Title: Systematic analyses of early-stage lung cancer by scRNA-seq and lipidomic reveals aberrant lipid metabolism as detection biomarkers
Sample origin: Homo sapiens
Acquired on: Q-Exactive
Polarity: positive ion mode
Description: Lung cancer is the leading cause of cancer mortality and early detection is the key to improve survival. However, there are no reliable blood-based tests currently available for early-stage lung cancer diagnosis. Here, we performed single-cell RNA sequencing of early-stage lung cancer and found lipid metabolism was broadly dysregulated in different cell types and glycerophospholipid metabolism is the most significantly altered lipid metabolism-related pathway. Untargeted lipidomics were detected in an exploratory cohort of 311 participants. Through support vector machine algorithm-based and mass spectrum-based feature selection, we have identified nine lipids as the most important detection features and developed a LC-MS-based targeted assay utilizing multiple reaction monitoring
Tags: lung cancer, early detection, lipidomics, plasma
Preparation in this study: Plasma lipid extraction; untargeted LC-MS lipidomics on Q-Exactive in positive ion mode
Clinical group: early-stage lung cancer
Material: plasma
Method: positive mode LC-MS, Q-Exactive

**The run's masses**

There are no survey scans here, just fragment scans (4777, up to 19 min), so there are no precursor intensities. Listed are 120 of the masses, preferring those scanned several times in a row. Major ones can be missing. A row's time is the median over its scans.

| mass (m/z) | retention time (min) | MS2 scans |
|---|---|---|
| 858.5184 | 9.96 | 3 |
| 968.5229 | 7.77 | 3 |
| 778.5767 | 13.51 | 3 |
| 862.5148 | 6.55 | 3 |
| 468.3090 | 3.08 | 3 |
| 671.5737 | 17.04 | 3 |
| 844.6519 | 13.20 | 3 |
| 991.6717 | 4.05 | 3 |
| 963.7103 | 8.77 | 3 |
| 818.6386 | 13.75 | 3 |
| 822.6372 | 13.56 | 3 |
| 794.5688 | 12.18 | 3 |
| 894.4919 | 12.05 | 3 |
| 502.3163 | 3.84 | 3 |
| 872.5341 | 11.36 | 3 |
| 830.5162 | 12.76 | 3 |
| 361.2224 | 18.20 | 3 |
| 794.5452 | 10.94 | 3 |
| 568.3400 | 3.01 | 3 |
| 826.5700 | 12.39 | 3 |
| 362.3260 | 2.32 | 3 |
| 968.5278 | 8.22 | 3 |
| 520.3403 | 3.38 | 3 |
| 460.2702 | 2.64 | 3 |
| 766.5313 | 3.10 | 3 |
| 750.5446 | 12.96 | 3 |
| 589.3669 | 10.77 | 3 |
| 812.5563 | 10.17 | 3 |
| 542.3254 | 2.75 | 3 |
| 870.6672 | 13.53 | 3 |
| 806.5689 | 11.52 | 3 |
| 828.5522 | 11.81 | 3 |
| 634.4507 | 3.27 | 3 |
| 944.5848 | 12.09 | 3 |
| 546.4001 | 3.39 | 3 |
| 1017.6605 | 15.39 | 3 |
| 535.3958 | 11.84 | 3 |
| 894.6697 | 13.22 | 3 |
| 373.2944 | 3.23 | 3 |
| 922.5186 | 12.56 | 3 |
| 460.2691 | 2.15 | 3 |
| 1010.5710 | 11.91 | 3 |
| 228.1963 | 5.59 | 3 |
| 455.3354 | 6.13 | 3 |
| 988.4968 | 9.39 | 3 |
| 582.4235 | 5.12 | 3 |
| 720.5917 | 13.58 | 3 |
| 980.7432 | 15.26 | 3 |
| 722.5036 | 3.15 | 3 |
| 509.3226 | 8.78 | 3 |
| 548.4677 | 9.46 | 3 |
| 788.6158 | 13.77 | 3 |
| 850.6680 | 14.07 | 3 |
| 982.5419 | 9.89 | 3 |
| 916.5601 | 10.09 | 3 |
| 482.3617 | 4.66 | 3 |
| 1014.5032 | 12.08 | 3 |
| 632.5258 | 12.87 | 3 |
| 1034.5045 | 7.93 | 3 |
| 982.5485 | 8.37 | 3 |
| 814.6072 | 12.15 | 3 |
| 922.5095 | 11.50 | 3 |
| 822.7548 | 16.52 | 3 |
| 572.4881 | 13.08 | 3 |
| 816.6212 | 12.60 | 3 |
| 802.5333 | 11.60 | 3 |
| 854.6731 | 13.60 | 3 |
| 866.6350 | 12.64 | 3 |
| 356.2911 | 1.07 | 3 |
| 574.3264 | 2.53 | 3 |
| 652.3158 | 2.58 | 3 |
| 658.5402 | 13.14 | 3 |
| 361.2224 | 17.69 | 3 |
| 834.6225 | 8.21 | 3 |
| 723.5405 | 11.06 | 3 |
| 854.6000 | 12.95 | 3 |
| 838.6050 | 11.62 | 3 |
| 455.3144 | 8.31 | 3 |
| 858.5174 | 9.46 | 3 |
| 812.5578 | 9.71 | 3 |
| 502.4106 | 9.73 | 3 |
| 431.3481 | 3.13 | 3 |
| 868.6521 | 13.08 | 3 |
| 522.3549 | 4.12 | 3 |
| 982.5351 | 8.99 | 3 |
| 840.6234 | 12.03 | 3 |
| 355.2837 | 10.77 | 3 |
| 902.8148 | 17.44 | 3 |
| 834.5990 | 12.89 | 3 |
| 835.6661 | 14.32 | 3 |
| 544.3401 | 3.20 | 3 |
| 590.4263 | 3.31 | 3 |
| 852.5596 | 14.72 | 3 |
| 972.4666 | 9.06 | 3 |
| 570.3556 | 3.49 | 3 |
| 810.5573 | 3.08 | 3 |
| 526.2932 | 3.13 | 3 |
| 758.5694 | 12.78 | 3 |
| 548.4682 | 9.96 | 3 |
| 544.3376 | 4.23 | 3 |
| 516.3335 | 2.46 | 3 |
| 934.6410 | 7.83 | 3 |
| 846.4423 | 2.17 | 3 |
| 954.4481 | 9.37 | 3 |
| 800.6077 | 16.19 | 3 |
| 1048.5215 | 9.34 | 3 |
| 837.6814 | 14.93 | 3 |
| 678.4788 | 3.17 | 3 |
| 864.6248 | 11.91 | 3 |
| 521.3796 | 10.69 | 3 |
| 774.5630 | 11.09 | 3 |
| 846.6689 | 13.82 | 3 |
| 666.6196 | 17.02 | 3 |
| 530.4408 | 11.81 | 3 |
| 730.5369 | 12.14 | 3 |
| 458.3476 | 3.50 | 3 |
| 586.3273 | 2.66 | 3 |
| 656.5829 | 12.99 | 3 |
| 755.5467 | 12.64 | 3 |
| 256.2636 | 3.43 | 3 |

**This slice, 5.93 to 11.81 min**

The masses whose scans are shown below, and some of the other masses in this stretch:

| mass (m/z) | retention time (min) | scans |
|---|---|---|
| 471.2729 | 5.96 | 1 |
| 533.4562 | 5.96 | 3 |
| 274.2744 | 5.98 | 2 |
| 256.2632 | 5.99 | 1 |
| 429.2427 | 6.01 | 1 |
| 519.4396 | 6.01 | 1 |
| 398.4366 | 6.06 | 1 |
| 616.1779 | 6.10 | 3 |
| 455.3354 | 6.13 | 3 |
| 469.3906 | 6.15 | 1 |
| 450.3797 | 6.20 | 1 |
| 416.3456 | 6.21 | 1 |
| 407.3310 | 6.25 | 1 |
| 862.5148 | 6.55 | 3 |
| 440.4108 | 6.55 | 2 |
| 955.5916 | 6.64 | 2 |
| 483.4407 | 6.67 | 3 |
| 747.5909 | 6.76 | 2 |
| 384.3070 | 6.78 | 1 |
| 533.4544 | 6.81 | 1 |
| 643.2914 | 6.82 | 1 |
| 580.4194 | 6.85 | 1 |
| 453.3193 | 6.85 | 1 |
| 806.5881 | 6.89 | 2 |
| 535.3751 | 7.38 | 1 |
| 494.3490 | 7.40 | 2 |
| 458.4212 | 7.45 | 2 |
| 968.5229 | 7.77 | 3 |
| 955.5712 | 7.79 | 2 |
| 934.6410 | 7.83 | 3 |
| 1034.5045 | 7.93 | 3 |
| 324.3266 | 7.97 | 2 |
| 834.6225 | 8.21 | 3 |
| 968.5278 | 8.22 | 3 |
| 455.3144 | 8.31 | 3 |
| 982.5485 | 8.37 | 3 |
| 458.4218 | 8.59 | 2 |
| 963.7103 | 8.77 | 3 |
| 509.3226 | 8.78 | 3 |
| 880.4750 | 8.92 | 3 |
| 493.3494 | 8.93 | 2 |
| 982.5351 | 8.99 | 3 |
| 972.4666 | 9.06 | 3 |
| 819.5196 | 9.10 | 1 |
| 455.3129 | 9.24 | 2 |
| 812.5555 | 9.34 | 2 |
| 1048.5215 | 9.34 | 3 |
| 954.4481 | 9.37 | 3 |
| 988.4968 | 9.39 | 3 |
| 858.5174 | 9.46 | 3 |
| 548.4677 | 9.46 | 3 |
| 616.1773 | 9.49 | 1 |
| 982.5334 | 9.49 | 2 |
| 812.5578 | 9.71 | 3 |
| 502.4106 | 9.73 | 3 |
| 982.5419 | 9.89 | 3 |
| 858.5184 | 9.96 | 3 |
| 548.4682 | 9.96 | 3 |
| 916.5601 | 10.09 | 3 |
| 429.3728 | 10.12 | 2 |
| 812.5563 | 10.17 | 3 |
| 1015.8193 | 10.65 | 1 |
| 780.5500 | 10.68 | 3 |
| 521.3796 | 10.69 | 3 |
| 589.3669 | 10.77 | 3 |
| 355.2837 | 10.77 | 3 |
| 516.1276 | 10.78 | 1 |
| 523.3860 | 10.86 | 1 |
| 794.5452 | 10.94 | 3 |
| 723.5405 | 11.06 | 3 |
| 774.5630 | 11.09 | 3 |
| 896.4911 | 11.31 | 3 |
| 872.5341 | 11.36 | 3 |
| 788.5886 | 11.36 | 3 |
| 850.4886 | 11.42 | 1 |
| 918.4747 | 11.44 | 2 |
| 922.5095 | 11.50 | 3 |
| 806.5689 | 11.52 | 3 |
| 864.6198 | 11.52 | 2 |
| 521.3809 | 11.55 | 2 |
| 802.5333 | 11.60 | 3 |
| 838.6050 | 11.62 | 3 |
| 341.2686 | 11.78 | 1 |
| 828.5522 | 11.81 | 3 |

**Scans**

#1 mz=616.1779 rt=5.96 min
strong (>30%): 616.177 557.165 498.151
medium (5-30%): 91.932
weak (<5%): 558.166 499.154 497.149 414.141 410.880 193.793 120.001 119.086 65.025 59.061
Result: Small ions: 119.086 C9H11+, 59.061 C2H7N2+.

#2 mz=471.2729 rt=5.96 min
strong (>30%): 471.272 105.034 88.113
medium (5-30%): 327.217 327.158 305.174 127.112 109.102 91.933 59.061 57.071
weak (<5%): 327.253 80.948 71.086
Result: Ion C26H40NaO6+, likely [M+Na]+ of C26H40O6; structure open. Confidence 0.95.
Candidates for C26H40O6 [M+Na]+, with the chance of each:
  2,3-di(octanoyloxy)propyl benzoate, CCCCCCCC(=O)OCC(COC(=O)c1ccccc1)OC(=O)CCCCCCC 44%
  CCCCCCCC(=O)OCC(COC(=O)CCCCCCC)OC(=O)c1ccccc1 (in silico) 5%
  2,3-bis(2-ethylhexanoyloxy)propyl benzoate, CCCCC(CC)C(=O)OCC(COC(=O)c1ccccc1)OC(=O)C(CC)CCCC 3%
  something else 48%
Peaks:
  471.272 C26H40NaO6+ (precursor)
  327.158 C18H24NaO4+
  127.112 C8H15O+
  109.102 C8H13+
  105.034 C7H5O+
  71.086 C5H11+
  57.071 C4H9+

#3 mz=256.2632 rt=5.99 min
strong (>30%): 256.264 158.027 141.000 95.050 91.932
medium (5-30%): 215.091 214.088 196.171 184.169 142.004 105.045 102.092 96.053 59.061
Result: Best ion formula, uncertain: C16H34NO+. Much of the strong signal is not assigned to this ion.

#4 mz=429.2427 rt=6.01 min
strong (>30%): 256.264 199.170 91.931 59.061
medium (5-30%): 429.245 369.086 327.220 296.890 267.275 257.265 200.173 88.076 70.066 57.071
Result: Small ions: 88.076 C4H10NO+, 70.066 C4H8N+, 59.061 C2H7N2+, 57.071 C4H9+.

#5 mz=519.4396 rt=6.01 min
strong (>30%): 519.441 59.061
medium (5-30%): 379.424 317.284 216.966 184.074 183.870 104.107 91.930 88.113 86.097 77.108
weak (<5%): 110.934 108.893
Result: Small ions: 104.107 C5H14NO+, 88.113 C5H14N+, 86.097 C5H12N+, 59.061 C2H7N2+. Possible markers: 104.107 (choline).

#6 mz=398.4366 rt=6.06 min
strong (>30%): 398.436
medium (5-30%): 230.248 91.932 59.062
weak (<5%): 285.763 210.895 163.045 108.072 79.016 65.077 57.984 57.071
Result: Small ions: 59.062 C2H7N2+, 57.071 C4H9+.

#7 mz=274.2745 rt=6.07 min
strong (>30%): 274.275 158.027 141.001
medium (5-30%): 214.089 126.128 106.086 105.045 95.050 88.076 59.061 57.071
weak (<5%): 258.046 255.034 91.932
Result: The ion is C16H36NO2+. Much of the strong signal is not assigned to this ion.

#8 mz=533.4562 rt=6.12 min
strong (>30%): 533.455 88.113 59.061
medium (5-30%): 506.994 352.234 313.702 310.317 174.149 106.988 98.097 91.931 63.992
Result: Best ion formula, uncertain: C32H62NaO4+. This ion alone may not settle the call. Much of the strong signal is not assigned to this ion.

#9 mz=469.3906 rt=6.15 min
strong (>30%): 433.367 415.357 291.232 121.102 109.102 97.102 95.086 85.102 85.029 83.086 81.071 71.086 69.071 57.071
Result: Best ion formula, uncertain: C28H53O5+. A better scan would help confirm this. Confidence 0.54.
Peaks:
  415.357 C28H47O2+
  121.102 C9H13+
  109.102 C8H13+
  97.102 C7H13+
  95.086 C7H11+
  85.102 C6H13+
  85.029 C4H5O2+
  83.086 C6H11+
  81.071 C6H9+
  71.086 C5H11+
  69.071 C5H9+
  57.071 C4H9+

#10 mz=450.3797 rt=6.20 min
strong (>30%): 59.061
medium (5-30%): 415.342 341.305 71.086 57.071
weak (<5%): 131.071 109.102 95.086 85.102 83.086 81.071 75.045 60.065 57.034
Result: Best ion formula, uncertain: C24H52NO6+. Much of the strong signal is not assigned to this ion.

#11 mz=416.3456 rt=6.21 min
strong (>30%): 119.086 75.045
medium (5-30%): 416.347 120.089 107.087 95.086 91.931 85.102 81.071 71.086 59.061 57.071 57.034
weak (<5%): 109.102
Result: Best ion formula, uncertain: C24H47O5+.

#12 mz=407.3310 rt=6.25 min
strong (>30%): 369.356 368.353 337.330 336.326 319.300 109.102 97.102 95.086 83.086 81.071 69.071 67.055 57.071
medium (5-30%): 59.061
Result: Small ions: 109.102 C8H13+, 97.102 C7H13+, 95.086 C7H11+, 83.086 C6H11+, 81.071 C6H9+, 69.071 C5H9+, 67.055 C5H7+, 59.061 C2H7N2+, 57.071 C4H9+.

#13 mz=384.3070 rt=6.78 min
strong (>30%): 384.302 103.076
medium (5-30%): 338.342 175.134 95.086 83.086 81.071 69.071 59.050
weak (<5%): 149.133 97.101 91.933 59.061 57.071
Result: Small ions: 149.133 C11H17+, 97.101 C7H13+, 95.086 C7H11+, 83.086 C6H11+, 81.071 C6H9+, 69.071 C5H9+, 59.061 C2H7N2+, 59.050 C3H7O+, 57.071 C4H9+.

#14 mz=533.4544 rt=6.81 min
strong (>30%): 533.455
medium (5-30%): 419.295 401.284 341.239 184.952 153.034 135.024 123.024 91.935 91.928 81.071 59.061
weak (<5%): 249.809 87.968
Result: The ion is C32H62NaO4+. This ion alone may not settle the call.

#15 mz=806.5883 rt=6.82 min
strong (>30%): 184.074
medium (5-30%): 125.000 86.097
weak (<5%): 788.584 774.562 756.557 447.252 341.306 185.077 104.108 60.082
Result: A weak lead: PC 35:1;O2, C43H84NO10P, [M+H]+. Confidence 0.57.
Peaks:
  184.074 C5H15NO4P+
  125.000 C2H6O4P+
  86.097 C5H12N+

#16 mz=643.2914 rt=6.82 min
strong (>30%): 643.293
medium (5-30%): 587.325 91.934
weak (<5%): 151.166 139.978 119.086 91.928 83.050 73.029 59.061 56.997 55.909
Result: Best ion formula, uncertain: C33H50NaO7P2+. This ion alone may not settle the call.

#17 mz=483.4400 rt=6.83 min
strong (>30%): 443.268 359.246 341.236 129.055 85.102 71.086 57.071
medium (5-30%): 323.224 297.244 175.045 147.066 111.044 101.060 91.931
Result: Ion C30H59O4+, likely [M+H]+ of C30H58O4; structure open. Confidence 0.97. Likely class: Fatty Acyls.
Candidates for C30H58O4 [M+H]+, with the chance of each:
  bis(10-methylundecyl) hexanedioate, CC(C)CCCCCCCCCOC(=O)CCCCC(=O)OCCCCCCCCCC(C)C 17%
  didodecyl hexanedioate, CCCCCCCCCCCCOC(=O)CCCCC(=O)OCCCCCCCCCCCC 15%
  bis(2-ethyldecyl) hexanedioate, CCCCCCCCC(CC)COC(=O)CCCCC(=O)OCC(CC)CCCCCCCC 5%
  bis(2-butyloctyl) hexanedioate, CCCCCCC(CCCC)COC(=O)CCCCC(=O)OCC(CCCC)CCCCCC 4%
  something else 59%
Peaks:
  297.244 C18H33O3+
  147.066 C6H11O4+
  129.055 C6H9O3+
  111.044 C6H7O2+
  101.060 C5H9O2+
  85.102 C6H13+
  71.086 C5H11+
  57.071 C4H9+

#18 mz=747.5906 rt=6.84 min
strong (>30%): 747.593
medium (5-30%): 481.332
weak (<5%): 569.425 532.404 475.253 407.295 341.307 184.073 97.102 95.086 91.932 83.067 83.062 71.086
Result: Best ion formula, uncertain: C42H84O8P+. A better scan would help confirm this.

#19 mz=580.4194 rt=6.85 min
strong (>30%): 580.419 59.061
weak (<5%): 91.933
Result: The ion is C31H59NNaO7+. This ion alone may not settle the call. Much of the strong signal is not assigned to this ion.

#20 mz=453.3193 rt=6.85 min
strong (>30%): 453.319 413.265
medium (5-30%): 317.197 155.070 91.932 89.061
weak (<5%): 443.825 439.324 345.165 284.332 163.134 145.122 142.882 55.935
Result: Best ion formula, uncertain: C24H46NaO6+. A better scan would help confirm this.

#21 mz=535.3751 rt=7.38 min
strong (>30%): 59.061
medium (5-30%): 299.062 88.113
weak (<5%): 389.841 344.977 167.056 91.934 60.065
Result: Best ion formula, uncertain: C30H51N2O6+. This ion alone may not settle the call. Confidence 0.83.
Peaks:
  88.113 C5H14N+
  59.061 C2H7N2+

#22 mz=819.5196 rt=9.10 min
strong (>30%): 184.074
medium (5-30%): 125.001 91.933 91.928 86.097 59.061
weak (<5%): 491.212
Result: Small ions: 86.097 C5H12N+, 59.061 C2H7N2+.

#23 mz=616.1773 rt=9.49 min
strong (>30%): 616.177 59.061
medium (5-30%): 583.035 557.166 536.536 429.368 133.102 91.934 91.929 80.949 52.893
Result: Small ions: 133.102 C10H13+, 59.061 C2H7N2+.

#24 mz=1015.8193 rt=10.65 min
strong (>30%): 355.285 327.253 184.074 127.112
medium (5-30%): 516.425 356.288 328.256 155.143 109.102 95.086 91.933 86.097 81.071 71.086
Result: Small ions: 109.102 C8H13+, 95.086 C7H11+, 86.097 C5H12N+, 81.071 C6H9+, 71.086 C5H11+.

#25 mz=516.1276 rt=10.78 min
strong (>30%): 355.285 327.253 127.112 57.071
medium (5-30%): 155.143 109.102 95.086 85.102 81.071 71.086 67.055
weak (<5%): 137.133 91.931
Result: Small ions: 109.102 C8H13+, 95.086 C7H11+, 85.102 C6H13+, 81.071 C6H9+, 71.086 C5H11+, 67.055 C5H7+, 57.071 C4H9+.

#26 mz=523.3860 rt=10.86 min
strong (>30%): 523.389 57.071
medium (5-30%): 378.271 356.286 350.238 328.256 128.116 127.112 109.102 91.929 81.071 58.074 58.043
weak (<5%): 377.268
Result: Small ions: 109.102 C8H13+, 81.071 C6H9+, 57.071 C4H9+.

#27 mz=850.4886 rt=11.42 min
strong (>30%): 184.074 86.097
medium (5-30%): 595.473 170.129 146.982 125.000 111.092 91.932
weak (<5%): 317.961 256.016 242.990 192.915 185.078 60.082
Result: Small ions: 111.092 C6H11N2+, 86.097 C5H12N+.

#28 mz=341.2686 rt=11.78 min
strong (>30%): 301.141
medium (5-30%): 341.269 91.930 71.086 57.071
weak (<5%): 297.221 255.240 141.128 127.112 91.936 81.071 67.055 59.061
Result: Best ion formula, uncertain: C20H37O4+. The call may need more than this one scan. Much of the strong signal is not assigned to this ion.

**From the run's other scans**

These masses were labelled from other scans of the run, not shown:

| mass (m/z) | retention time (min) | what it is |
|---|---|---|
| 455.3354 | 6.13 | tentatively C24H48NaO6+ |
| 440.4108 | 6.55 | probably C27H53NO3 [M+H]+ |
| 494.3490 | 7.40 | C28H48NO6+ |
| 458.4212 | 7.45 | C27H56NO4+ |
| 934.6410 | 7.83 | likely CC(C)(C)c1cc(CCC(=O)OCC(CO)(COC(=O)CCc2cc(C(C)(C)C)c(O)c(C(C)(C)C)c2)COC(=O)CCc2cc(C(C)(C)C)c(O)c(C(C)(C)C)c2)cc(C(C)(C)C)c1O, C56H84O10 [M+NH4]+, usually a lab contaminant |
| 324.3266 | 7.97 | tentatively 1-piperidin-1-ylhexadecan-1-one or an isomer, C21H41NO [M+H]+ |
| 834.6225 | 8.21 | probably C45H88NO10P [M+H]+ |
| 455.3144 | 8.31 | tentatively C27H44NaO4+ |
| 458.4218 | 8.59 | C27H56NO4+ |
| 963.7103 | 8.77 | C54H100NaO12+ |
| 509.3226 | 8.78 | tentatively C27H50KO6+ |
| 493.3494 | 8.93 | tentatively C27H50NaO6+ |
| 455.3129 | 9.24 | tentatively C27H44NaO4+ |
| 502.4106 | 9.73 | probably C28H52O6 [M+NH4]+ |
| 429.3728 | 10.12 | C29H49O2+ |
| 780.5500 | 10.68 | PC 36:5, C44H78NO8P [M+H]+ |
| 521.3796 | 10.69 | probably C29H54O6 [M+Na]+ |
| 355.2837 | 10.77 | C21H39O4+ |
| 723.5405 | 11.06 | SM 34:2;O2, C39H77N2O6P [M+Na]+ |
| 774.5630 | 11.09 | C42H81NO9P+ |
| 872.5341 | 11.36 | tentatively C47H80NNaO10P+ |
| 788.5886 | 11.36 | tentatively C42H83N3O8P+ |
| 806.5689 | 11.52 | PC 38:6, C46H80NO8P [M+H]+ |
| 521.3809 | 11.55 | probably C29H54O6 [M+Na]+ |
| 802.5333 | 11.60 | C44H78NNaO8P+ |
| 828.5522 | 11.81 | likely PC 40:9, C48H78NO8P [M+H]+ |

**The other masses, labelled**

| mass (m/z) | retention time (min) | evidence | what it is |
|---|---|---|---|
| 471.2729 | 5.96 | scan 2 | probably C26H40O6 [M+Na]+ |
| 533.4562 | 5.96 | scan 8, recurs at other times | tentatively C32H62NaO4+ (the spectrum may be mixed) (perhaps background, or a peak's tail) |
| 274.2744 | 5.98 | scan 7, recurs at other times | probably C16H36NO2+ (the spectrum may be mixed) (perhaps background, or a peak's tail) |
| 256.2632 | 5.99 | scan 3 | tentatively C16H34NO+ (the spectrum may be mixed) |
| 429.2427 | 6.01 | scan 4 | unknown |
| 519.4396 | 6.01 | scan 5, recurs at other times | unknown (perhaps background, or a peak's tail) |
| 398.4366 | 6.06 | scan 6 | unknown |
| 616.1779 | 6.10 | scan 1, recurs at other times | unknown (perhaps background, or a peak's tail) |
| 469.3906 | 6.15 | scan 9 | tentatively C28H53O5+ |
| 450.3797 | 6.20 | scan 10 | tentatively C24H52NO6+ (the spectrum may be mixed) |
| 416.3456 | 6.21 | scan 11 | perhaps an isotope peak of C24H47O5+ |
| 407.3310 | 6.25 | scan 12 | unknown |
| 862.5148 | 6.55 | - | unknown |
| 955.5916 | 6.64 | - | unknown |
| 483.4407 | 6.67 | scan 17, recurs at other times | probably C30H58O4 [M+H]+ (perhaps background, or a peak's tail) |
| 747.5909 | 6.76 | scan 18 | tentatively C42H84O8P+ |
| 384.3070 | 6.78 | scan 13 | unknown |
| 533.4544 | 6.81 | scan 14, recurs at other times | probably C32H62NaO4+ (perhaps background, or a peak's tail) |
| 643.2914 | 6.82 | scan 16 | tentatively C33H50NaO7P2+ |
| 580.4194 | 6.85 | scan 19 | probably C31H59NNaO7+ (the spectrum may be mixed) |
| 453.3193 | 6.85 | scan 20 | tentatively C24H46NaO6+ |
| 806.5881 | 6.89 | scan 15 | tentatively PC 35:1;O2, C43H84NO10P [M+H]+ |
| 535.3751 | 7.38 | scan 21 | tentatively C30H51N2O6+ |
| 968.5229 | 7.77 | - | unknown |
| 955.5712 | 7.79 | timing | probably [M+K]+ of the molecule that gives 934.6410 (C56H84O10), usually a lab contaminant |
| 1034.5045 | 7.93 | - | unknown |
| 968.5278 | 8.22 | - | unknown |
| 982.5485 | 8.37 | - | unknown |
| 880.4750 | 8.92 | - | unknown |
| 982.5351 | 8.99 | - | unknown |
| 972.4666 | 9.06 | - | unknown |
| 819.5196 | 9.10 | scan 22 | unknown |
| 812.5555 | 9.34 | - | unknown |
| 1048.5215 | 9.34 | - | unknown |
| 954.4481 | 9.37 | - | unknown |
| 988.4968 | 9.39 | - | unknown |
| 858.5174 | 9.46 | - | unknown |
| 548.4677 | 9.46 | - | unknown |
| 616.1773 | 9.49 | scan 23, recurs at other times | unknown (perhaps background, or a peak's tail) |
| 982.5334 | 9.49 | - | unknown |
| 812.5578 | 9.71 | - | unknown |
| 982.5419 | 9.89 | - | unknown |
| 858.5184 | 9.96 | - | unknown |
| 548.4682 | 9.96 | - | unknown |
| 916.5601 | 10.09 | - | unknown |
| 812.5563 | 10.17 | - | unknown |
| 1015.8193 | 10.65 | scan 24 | unknown |
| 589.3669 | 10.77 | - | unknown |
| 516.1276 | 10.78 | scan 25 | unknown |
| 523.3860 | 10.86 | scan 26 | unknown |
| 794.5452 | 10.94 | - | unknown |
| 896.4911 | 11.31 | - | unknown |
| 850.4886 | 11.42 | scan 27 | unknown |
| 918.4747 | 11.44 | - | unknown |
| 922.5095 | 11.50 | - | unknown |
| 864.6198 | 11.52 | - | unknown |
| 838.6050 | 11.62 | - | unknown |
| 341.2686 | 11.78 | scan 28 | tentatively C20H37O4+ (the spectrum may be mixed) |

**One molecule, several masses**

- At 7.83 min, 2 masses probably come from one molecule, likely CC(C)(C)c1cc(CCC(=O)OCC(CO)(COC(=O)CCc2cc(C(C)(C)C)c(O)c(C(C)(C)C)c2)COC(=O)CCc2cc(C(C)(C)C)c(O)c(C(C)(C)C)c2)cc(C(C)(C)C)c1O (C56H84O10), usually a lab contaminant: 934.6410 [M+NH4]+ and 955.5712 [M+K]+.